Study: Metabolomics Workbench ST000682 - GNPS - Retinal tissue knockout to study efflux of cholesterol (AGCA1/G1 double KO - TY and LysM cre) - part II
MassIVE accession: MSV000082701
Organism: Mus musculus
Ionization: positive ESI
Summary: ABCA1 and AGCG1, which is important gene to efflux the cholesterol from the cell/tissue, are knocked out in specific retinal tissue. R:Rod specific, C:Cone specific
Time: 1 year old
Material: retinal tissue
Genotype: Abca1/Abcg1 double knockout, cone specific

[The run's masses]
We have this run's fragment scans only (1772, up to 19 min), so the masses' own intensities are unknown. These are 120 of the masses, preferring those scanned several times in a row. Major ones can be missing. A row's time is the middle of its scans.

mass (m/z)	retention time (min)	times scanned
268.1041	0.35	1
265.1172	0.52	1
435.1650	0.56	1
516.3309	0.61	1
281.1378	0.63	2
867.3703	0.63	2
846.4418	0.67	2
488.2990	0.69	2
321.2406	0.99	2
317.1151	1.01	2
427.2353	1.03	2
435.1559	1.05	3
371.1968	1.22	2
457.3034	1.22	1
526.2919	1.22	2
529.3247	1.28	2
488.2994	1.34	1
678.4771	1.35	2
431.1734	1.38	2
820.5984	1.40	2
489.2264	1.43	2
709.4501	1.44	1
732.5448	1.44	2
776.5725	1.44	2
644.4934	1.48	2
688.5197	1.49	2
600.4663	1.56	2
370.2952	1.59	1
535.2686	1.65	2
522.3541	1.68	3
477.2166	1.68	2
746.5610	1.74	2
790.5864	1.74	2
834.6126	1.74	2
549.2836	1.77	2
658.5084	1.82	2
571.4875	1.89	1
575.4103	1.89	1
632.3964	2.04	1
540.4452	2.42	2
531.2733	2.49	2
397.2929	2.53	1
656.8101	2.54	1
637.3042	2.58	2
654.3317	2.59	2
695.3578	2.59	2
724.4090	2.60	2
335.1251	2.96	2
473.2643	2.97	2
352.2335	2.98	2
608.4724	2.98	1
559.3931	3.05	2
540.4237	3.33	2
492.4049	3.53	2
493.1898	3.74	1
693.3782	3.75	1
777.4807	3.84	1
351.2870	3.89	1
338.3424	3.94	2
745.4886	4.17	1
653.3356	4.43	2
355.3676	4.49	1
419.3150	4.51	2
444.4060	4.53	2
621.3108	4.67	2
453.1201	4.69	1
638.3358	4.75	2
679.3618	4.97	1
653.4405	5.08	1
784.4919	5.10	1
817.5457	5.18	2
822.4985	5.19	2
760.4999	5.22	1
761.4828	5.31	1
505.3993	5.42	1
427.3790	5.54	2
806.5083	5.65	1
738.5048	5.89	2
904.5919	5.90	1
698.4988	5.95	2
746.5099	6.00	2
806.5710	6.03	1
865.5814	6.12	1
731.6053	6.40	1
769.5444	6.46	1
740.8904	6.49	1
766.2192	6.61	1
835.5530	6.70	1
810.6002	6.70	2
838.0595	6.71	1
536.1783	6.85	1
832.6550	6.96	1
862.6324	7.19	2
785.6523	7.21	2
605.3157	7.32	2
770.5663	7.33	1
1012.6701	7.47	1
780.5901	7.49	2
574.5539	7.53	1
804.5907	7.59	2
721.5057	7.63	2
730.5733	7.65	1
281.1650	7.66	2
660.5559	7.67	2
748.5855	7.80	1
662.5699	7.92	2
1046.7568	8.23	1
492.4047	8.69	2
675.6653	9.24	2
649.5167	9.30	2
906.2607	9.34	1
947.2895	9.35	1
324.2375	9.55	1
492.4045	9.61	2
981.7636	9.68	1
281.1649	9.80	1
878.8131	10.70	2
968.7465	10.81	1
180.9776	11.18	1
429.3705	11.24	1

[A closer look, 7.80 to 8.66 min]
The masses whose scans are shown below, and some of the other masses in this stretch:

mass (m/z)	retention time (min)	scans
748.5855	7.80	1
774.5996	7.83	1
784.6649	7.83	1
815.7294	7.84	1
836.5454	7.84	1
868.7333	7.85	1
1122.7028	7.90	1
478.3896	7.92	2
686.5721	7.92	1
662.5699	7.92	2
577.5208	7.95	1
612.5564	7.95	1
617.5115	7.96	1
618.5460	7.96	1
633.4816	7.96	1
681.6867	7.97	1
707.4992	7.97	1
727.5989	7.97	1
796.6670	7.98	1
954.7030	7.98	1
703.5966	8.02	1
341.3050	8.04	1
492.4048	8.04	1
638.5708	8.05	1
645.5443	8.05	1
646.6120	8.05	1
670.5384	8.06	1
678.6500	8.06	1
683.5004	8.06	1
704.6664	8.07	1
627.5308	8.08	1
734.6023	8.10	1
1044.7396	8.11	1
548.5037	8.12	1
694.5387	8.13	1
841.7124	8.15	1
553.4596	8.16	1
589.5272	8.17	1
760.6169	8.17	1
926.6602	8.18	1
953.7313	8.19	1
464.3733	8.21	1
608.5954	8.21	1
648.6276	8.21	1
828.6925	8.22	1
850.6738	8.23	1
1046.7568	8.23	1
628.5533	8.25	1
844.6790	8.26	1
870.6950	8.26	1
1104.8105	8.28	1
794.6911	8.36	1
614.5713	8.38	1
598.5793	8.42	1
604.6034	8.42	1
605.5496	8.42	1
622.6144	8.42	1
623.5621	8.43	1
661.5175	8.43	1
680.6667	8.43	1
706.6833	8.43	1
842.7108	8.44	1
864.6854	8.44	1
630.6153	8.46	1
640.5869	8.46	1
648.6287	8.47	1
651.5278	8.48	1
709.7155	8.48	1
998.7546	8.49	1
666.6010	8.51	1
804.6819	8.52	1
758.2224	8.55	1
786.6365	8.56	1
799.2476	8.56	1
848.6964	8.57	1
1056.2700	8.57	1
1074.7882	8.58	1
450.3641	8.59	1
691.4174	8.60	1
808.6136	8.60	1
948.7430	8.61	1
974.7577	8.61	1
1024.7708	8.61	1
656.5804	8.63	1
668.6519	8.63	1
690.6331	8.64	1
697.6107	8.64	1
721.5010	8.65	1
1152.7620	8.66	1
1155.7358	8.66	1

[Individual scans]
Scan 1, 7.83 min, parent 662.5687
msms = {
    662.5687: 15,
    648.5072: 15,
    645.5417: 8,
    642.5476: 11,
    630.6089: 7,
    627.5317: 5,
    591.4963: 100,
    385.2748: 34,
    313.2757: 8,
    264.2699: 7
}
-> Best ion formula, uncertain: C41H76NO5+.
Peak formulas, by exact mass: m/z 264.2699 C18H34N+; m/z 313.2757 C19H37O3+; m/z 591.4963 C37H67O5+ (C4H9N lost); m/z 627.5317 C41H71O4+ (H2O + NH3 lost); m/z 662.5687 C41H76NO5+ precursor

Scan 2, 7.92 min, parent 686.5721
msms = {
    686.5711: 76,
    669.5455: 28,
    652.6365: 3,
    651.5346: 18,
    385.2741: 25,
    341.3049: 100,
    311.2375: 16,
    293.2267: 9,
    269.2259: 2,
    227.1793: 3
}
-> The fragments point to diacylglycerol: DG 18:0_22:6, C43H72O5, [M+NH4]+.
Peak formulas, by exact mass: m/z 293.2267 C22H29+; m/z 311.2375 C22H31O+; m/z 341.3049 C21H41O3+; m/z 385.2741 C25H37O3+; m/z 651.5346 C43H71O4+ (H2O + NH3 lost); m/z 669.5455 C43H73O5+ (NH3 lost); m/z 686.5711 C43H76NO5+ precursor

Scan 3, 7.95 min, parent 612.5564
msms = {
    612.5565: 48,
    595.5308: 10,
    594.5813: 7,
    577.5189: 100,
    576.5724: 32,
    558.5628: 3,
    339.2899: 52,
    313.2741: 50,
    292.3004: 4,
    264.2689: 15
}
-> Fragments are those of a diacylglycerol. Mass fits DG 16:0_18:1, C37H70O5, as [M+NH4]+.
Peak formulas, by exact mass: m/z 264.2689 C18H34N+; m/z 313.2741 C19H37O3+; m/z 339.2899 C21H39O3+; m/z 577.5189 C37H69O4+ (H2O + NH3 lost); m/z 595.5308 C37H71O5+ (NH3 lost); m/z 612.5565 C37H74NO5+ precursor

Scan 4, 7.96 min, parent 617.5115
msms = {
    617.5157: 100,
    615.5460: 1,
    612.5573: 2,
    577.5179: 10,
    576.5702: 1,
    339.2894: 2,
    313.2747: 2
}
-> Appears at about the same time as scan 3, and together they fit one molecule, C37H70O5, as [M+NH4]+ there and [M+Na]+ here. That would make the ion C37H70NaO5+.
Peak formulas, by exact mass: m/z 313.2747 C19H37O3+; m/z 339.2894 C21H39O3+; m/z 617.5157 C37H70NaO5+ precursor

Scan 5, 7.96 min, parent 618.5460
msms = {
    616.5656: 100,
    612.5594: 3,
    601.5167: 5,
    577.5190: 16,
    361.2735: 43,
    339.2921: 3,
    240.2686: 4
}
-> Likely inorganic or metal-containing ion. Confidence 0.80.

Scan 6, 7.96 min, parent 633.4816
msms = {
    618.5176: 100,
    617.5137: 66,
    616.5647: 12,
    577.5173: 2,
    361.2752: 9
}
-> Best ion formula, uncertain: C37H70KO5+. This ion alone may not settle the call. Much of the strong signal is not assigned to this ion.

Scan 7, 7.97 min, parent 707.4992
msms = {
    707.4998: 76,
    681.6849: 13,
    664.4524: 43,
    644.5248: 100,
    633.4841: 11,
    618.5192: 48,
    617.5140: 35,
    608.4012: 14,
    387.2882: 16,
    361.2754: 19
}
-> Comes out with scan 2, and together they fit one molecule, C43H72O5, as [M+NH4]+ there and [M+K]+ here. The ion is then C43H72KO5+.

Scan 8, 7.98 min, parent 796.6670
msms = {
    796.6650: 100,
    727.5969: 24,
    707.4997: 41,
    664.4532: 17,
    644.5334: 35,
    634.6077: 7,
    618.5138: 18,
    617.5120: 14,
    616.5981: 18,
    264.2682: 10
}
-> Best ion formula, uncertain: C47H90NO8+.

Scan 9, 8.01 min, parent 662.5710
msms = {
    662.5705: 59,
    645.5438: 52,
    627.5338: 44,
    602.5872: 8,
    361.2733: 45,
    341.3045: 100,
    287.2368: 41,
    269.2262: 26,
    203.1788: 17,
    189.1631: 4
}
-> diacylglycerol; DG 18:0_20:4; C41H72O5; [M+NH4]+.
Peak formulas, by exact mass: m/z 189.1631 C14H21+; m/z 203.1788 C15H23+; m/z 269.2262 C20H29+; m/z 287.2368 C20H31O+; m/z 341.3045 C21H41O3+; m/z 361.2733 C23H37O3+; m/z 627.5338 C41H71O4+ (H2O + NH3 lost); m/z 645.5438 C41H73O5+ (NH3 lost); m/z 662.5705 C41H76NO5+ precursor

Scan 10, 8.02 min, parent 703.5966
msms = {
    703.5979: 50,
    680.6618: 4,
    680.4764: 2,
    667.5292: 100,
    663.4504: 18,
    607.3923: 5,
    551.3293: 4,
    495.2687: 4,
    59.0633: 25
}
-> Ion formula C43H79N2O5+; adduct and structure open. This ion alone may not settle the call. Much of the strong signal is not assigned to this ion.

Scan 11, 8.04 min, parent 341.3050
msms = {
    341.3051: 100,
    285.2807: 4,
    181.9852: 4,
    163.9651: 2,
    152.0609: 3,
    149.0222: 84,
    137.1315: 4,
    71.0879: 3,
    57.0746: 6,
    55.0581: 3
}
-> Best ion formula, uncertain: C21H41O3+. This spectrum alone may not be enough to confirm it.

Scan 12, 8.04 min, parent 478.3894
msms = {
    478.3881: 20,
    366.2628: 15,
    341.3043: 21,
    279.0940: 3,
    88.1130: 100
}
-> Best ion formula, uncertain: C29H52NO4+. Confidence 0.59.
Peak formulas, by exact mass: m/z 88.1130 C5H14N+; m/z 341.3043 C21H41O3+ (C8H11NO lost); m/z 366.2628 C21H36NO4+ (C8H16 lost); m/z 478.3881 C29H52NO4+ precursor

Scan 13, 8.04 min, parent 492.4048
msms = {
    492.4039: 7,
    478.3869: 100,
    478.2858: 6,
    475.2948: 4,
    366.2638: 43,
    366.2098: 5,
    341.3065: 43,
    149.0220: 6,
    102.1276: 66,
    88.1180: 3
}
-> Ion formula C30H54NO4+; adduct and structure open. Confidence 0.96.
Peak formulas, by exact mass: m/z 102.1276 C6H16N+; m/z 341.3065 C21H41O3+ (C9H13NO lost); m/z 366.2638 C21H36NO4+ (C9H18 lost); m/z 478.3869 C29H52NO4+ (CH2 lost); m/z 492.4039 C30H54NO4+ precursor

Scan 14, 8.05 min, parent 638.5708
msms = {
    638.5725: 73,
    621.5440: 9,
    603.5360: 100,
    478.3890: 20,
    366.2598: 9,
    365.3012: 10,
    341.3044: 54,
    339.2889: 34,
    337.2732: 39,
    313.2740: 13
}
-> Level 3: DG 36:2 | C39H72O5 | [M+NH4]+.
Peak formulas, by exact mass: m/z 313.2740 C19H37O3+; m/z 337.2732 C21H37O3+; m/z 339.2889 C21H39O3+; m/z 341.3044 C21H41O3+; m/z 603.5360 C39H71O4+ (H2O + NH3 lost); m/z 621.5440 C39H73O5+ (NH3 lost); m/z 638.5725 C39H76NO5+ precursor

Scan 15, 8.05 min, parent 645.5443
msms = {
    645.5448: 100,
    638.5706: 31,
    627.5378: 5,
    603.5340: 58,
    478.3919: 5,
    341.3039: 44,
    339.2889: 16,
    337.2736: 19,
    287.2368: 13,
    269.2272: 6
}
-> Likely formula C41H72O5 ([M+H]+, ion C41H73O5+). Confidence 0.97.
Peak formulas, by exact mass: m/z 269.2272 C20H29+; m/z 287.2368 C20H31O+; m/z 337.2736 C21H37O3+; m/z 339.2889 C21H39O3+; m/z 341.3039 C21H41O3+; m/z 603.5340 C39H71O4+ (C2H2O lost); m/z 627.5378 C41H71O4+ (H2O lost); m/z 645.5448 C41H73O5+ precursor

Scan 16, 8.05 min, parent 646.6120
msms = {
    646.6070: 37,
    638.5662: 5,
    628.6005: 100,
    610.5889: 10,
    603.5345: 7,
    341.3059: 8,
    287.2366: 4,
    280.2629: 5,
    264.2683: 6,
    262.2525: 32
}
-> Ion formula C42H80NO3+; adduct and structure open. Confidence 0.99.
Peak formulas, by exact mass: m/z 262.2525 C18H32N+; m/z 264.2683 C18H34N+; m/z 280.2629 C18H34NO+; m/z 287.2366 C20H31O+; m/z 341.3059 C21H41O3+; m/z 628.6005 C42H78NO2+ (H2O lost); m/z 646.6070 C42H80NO3+ precursor

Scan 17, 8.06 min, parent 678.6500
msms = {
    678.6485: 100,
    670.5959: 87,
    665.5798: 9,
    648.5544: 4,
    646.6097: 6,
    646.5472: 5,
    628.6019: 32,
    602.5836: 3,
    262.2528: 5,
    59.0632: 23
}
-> Likely inorganic or metal-containing ion. A better scan would help confirm this. Confidence 0.77.

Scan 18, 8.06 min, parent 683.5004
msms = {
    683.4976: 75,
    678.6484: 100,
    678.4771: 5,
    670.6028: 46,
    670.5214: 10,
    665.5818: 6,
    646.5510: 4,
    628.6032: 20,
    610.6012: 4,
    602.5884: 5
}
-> Comes out with scan 15, and the two masses fit one molecule, C41H72O5, as [M+H]+ there and [M+K]+ here. The ion is then C41H72KO5+.

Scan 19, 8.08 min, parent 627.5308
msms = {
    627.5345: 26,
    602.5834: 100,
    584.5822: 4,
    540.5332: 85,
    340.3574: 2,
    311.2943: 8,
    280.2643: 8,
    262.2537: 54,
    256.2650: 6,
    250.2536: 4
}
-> Best ion formula, uncertain: C41H71O4+. This ion alone may not settle the call. Much of the strong signal is not assigned to this ion.

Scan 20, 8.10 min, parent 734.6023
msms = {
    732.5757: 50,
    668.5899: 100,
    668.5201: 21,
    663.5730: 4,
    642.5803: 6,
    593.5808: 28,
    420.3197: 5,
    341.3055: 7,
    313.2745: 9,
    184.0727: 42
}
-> Best ion formula, uncertain: C41H85NO7P+. A better scan would help confirm this.

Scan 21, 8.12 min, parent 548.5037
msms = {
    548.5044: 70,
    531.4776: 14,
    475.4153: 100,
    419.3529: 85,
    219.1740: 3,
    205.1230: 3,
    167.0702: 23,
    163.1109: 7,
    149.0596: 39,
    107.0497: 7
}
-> [M+NH4]+ of C35H62O3; probably Irganox 1076, CCCCCCCCCCCCCCCCCCOC(=O)CCc1cc(C(C)(C)C)c(O)c(C(C)(C)C)c1 or a near isomer. Confidence 0.77.
Peak formulas, by exact mass: m/z 107.0497 C7H7O+; m/z 149.0596 C9H9O2+; m/z 167.0702 C9H11O3+; m/z 419.3529 C27H47O3+ (C8H19N lost); m/z 475.4153 C31H55O3+ (C4H11N lost); m/z 531.4776 C35H63O3+ (NH3 lost); m/z 548.5044 C35H66NO3+ precursor

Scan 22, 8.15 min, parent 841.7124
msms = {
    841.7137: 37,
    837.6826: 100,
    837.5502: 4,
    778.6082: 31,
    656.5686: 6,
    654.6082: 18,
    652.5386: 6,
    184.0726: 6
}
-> Best ion formula, uncertain: C49H98N2O6P+. Much of the strong signal is not assigned to this ion.

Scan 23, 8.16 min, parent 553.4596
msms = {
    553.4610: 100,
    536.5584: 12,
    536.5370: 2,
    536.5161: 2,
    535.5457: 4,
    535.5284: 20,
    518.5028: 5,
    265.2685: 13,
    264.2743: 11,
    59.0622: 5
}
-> Elutes with scan 21, and the two masses fit one molecule, C35H62O3, as [M+NH4]+ there and [M+Na]+ here. That would make the ion C35H62NaO3+.

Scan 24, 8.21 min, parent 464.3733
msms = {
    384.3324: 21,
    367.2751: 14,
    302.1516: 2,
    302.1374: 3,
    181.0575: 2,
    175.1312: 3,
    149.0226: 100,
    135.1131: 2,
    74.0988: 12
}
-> Ion formula C28H50NO4+; adduct and structure open. Confidence 0.90. Likely class: Benzene and substituted derivatives.
Ranked candidates for C28H46O4 [M+NH4]+: Didecyl phthalate, CCCCCCCCCCOC(=O)c1ccccc1C(=O)OCCCCCCCCCC: 0.09; bis(2-propylheptyl) benzene-1,2-dicarboxylate, CCCCCC(CCC)COC(=O)c1ccccc1C(=O)OCC(CCC)CCCCC: 0.03; not listed: 0.88
Peak formulas, by exact mass: m/z 149.0226 C8H5O3+

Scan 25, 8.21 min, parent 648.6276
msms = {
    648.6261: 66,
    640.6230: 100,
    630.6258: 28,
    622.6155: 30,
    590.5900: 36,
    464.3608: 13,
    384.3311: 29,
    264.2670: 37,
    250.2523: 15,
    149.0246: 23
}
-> Level 3: Cer 42:2;O2 | C42H81NO3 | [M+H]+.
Peak formulas, by exact mass: m/z 250.2523 C17H32N+; m/z 590.5900 C39H76NO2+ (C3H6O lost); m/z 622.6155 C40H80NO3+ (C2H2 lost); m/z 648.6261 C42H82NO3+ precursor

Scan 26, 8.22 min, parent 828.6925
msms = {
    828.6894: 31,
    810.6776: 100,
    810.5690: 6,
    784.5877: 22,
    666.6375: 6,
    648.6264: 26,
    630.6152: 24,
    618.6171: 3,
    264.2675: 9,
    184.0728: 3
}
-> Best ion formula, uncertain: C48H94NO9+. This ion alone may not settle the call.

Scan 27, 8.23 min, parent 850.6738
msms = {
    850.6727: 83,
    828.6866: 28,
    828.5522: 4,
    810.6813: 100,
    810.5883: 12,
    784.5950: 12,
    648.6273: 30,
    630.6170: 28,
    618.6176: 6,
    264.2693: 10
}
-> Probably HexCer 42:1;O3, C48H93NO9, as [M+Na]+. Confidence 0.79.
Peak formulas, by exact mass: m/z 264.2693 C18H34N+; m/z 850.6727 C48H93NNaO9+ precursor

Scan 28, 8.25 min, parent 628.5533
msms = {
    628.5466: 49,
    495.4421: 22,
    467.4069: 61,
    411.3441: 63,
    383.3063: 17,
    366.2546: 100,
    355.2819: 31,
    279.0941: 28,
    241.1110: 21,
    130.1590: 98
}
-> Formula only (level 4): ion C37H74NO6+; adduct uncertain.
Peak formulas, by exact mass: m/z 130.1590 C8H20N+; m/z 495.4421 C31H59O4+ (C6H15NO2 lost); m/z 628.5466 C37H74NO6+ precursor

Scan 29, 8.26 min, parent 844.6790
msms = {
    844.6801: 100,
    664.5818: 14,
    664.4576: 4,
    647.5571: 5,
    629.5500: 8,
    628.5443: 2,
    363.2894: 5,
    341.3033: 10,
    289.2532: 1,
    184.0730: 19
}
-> Lipid: PC 40:1 (C48H94NO8P, [M+H]+).
Peak formulas, by exact mass: m/z 184.0730 C5H15NO4P+; m/z 289.2532 C20H33O+; m/z 363.2894 C23H39O3+; m/z 628.5443 C37H75NO4P+; m/z 664.5818 C41H79NO3P+ (C7H16O5 lost); m/z 844.6801 C48H95NO8P+ precursor

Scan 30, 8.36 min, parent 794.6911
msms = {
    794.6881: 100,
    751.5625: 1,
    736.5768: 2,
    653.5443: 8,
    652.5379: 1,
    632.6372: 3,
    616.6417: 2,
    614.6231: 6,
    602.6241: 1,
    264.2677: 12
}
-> Likely formula C48H93NO8 ([M+H-H2O]+, ion C48H92NO7+). Confidence 0.83.
Peak formulas, by exact mass: m/z 264.2677 C18H34N+; m/z 602.6241 C41H80NO+ (C7H12O6 lost); m/z 614.6231 C42H80NO+ (C6H12O6 lost); m/z 616.6417 C42H82NO+ (C6H10O6 lost); m/z 632.6372 C42H82NO2+ (C6H10O5 lost); m/z 794.6881 C48H92NO7+ precursor

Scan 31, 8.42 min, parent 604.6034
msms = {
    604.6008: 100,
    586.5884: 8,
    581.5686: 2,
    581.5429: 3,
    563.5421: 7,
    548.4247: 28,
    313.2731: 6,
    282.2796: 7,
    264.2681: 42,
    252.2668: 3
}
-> Precursor ion composition C40H78NO2+; no structure assigned.
Peak formulas, by exact mass: m/z 264.2681 C18H34N+; m/z 282.2796 C18H36NO+; m/z 604.6008 C40H78NO2+ precursor

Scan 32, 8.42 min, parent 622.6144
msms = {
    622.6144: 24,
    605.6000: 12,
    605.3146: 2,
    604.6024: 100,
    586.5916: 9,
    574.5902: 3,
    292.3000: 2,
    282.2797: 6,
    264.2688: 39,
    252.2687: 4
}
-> [M+H]+ of Cer 18:1;O2/22:0, C40H79NO3 (rule-based lipid annotation).
Peak formulas, by exact mass: m/z 264.2688 C18H34N+; m/z 282.2797 C18H36NO+; m/z 586.5916 C40H76NO+ (2 H2O lost); m/z 604.6024 C40H78NO2+ (H2O lost); m/z 622.6144 C40H80NO3+ precursor

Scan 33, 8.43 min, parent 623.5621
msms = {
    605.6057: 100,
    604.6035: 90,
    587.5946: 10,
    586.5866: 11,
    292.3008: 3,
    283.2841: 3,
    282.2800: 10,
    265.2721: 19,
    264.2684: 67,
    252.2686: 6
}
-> Best ion formula, uncertain: C39H75O5+. Much of the strong signal is not assigned to this ion.

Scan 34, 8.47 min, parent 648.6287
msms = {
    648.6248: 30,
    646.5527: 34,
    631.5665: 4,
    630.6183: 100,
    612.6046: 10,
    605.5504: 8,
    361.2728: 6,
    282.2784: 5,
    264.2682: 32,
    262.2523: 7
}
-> The fragments point to ceramide: Cer 18:1;O2/24:1, C42H81NO3, [M+H]+. Double-bond positions are not determined.
Peak formulas, by exact mass: m/z 262.2523 C18H32N+; m/z 264.2682 C18H34N+; m/z 282.2784 C18H36NO+; m/z 630.6183 C42H80NO2+ (H2O lost); m/z 648.6248 C42H82NO3+ precursor

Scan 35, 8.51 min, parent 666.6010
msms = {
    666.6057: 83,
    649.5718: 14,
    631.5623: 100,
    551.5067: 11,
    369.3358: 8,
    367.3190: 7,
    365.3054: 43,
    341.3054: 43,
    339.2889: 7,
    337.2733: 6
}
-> DG 18:0_20:2, C41H76O5, [M+NH4]+; diacylglycerol by its class-specific fragments.
Peak formulas, by exact mass: m/z 337.2733 C21H37O3+; m/z 339.2889 C21H39O3+; m/z 341.3054 C21H41O3+; m/z 365.3054 C23H41O3+; m/z 367.3190 C23H43O3+; m/z 369.3358 C23H45O3+; m/z 666.6057 C41H80NO5+ precursor

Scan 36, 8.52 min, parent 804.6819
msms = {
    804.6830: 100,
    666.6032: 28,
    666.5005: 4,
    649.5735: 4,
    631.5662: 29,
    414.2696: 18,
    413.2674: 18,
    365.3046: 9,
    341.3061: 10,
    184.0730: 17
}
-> Lipid: PC O-38:0 (C46H94NO7P, [M+H]+). Sum composition; the individual chains are not resolved.
Peak formulas, by exact mass: m/z 184.0730 C5H15NO4P+; m/z 341.3061 C21H41O3+; m/z 365.3046 C23H41O3+; m/z 804.6830 C46H95NO7P+ precursor

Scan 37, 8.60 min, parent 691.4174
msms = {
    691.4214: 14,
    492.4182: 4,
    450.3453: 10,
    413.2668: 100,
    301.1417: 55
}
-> Ion formula C40H60NaO8+; adduct and structure open. Confidence 0.97.
Peak formulas, by exact mass: m/z 301.1417 C16H22NaO4+; m/z 450.3453 C29H47NaO2+•; m/z 691.4214 C40H60NaO8+ precursor

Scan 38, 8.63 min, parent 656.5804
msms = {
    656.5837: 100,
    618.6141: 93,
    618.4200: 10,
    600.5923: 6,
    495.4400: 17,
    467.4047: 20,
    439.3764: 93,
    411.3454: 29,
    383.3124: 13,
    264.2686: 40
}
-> Ion formula C39H78NO6+; adduct and structure open. Confidence 0.97.
Peak formulas, by exact mass: m/z 264.2686 C18H34N+; m/z 411.3454 C25H47O4+; m/z 439.3764 C27H51O4+; m/z 495.4400 C31H59O4+ (C8H19NO2 lost); m/z 600.5923 C37H78NO4+ (C2O2 lost); m/z 656.5837 C39H78NO6+ precursor

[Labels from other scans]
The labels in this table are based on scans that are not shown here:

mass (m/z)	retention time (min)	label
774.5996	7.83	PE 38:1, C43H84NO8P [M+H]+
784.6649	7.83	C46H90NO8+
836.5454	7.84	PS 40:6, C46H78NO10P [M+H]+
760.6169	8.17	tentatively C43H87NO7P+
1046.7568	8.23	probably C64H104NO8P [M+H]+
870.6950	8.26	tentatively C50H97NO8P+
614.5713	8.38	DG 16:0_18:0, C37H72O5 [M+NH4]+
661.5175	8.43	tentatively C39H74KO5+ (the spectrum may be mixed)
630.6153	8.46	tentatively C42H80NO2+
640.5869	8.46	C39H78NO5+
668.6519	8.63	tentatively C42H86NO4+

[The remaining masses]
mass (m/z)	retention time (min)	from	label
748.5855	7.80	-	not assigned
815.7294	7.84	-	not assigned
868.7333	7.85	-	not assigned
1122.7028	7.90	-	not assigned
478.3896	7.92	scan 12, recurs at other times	tentatively C29H52NO4+ (perhaps background, or a peak's tail)
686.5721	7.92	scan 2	DG 18:0_22:6, C43H72O5 [M+NH4]+
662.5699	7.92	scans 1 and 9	DG 18:0_20:4, C41H72O5 [M+NH4]+
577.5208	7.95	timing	probably [M+H-H2O]+ of the molecule that gives 612.5564 (DG 16:0_18:1)
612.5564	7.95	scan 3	DG 16:0_18:1, C37H70O5 [M+NH4]+
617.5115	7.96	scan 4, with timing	probably [M+Na]+ of the molecule that gives 612.5564 (DG 16:0_18:1)
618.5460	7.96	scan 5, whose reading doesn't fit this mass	not assigned
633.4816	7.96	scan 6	tentatively C37H70KO5+ (the spectrum may be mixed)
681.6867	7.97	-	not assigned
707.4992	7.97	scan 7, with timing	probably [M+K]+ of the molecule that gives 686.5721 (DG 18:0_22:6)
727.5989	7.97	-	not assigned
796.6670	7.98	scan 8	tentatively C47H90NO8+
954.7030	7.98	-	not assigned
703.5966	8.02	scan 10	probably C43H79N2O5+ (the spectrum may be mixed)
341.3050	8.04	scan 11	tentatively C21H41O3+
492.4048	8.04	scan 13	C30H54NO4+
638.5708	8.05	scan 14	DG 36:2, C39H72O5 [M+NH4]+
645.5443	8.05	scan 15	probably C41H72O5 [M+H]+
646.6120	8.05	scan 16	C42H80NO3+
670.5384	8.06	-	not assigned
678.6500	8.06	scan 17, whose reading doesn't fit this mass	not assigned
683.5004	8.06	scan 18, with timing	probably [M+K]+ of the molecule that gives 645.5443 (C41H72O5)
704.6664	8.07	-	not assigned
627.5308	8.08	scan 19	tentatively C41H71O4+ (the spectrum may be mixed)
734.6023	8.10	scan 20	tentatively C41H85NO7P+
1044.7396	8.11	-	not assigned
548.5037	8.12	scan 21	likely Irganox 1076 or an isomer, C35H62O3 [M+NH4]+, usually a lab contaminant
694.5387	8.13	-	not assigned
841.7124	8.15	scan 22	tentatively C49H98N2O6P+ (the spectrum may be mixed)
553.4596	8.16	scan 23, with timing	probably [M+Na]+ of the molecule that gives 548.5037 (likely Irganox 1076 or an isomer), usually a lab contaminant
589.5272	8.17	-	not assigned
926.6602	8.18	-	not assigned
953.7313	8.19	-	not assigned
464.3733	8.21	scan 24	C28H50NO4+
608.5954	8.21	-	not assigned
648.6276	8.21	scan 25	Cer 42:2;O2, C42H81NO3 [M+H]+
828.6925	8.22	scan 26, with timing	probably [M+H]+ of the molecule that gives 850.6738 (likely HexCer 42:1;O3)
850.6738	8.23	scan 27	likely HexCer 42:1;O3, C48H93NO9 [M+Na]+
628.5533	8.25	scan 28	C37H74NO6+
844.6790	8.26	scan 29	PC 40:1, C48H94NO8P [M+H]+
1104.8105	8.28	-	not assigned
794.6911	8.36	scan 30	probably C48H93NO8 [M+H-H2O]+
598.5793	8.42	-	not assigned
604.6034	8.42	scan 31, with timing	probably [M+H-H2O]+ of the molecule that gives 622.6144 (Cer 18:1;O2/22:0)
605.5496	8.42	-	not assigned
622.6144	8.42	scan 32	Cer 18:1;O2/22:0, C40H79NO3 [M+H]+
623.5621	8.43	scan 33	tentatively C39H75O5+ (the spectrum may be mixed)
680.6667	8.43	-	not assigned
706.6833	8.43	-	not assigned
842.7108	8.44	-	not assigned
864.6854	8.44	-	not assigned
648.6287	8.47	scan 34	Cer 18:1;O2/24:1, C42H81NO3 [M+H]+
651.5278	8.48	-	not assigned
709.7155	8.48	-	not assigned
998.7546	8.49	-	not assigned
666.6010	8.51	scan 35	DG 18:0_20:2, C41H76O5 [M+NH4]+
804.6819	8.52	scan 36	PC O-38:0, C46H94NO7P [M+H]+
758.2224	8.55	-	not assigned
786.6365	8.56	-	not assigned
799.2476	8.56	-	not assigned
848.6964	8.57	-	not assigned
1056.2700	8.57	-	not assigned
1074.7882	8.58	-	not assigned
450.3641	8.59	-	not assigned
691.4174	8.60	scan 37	C40H60NaO8+
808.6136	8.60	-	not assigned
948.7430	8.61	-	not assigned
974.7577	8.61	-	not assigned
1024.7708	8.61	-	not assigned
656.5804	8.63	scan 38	C39H78NO6+
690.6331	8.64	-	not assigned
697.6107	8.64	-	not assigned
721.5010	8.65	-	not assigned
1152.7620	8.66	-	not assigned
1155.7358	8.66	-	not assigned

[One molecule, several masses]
- At 7.92 min, 2 masses probably come from one molecule, DG 18:0_22:6 (C43H72O5): 686.5721 [M+NH4]+ and 707.4992 [M+K]+.
- At 7.95 min, 3 masses probably come from one molecule, DG 16:0_18:1 (C37H70O5): 612.5564 [M+NH4]+, 617.5115 [M+Na]+ and 577.5208 [M+H-H2O]+.
- At 8.05 min, 2 masses probably come from one molecule, C41H72O5: 645.5443 [M+H]+ and 683.5004 [M+K]+.
- At 8.12 min, 2 masses probably come from one molecule, likely Irganox 1076 or an isomer (C35H62O3), usually a lab contaminant: 548.5037 [M+NH4]+ and 553.4596 [M+Na]+.
- At 8.23 min, 2 masses probably come from one molecule, likely HexCer 42:1;O3 (C48H93NO9): 850.6738 [M+Na]+ and 828.6925 [M+H]+.
- At 8.42 min, 2 masses probably come from one molecule, Cer 18:1;O2/22:0 (C40H79NO3): 622.6144 [M+H]+ and 604.6034 [M+H-H2O]+.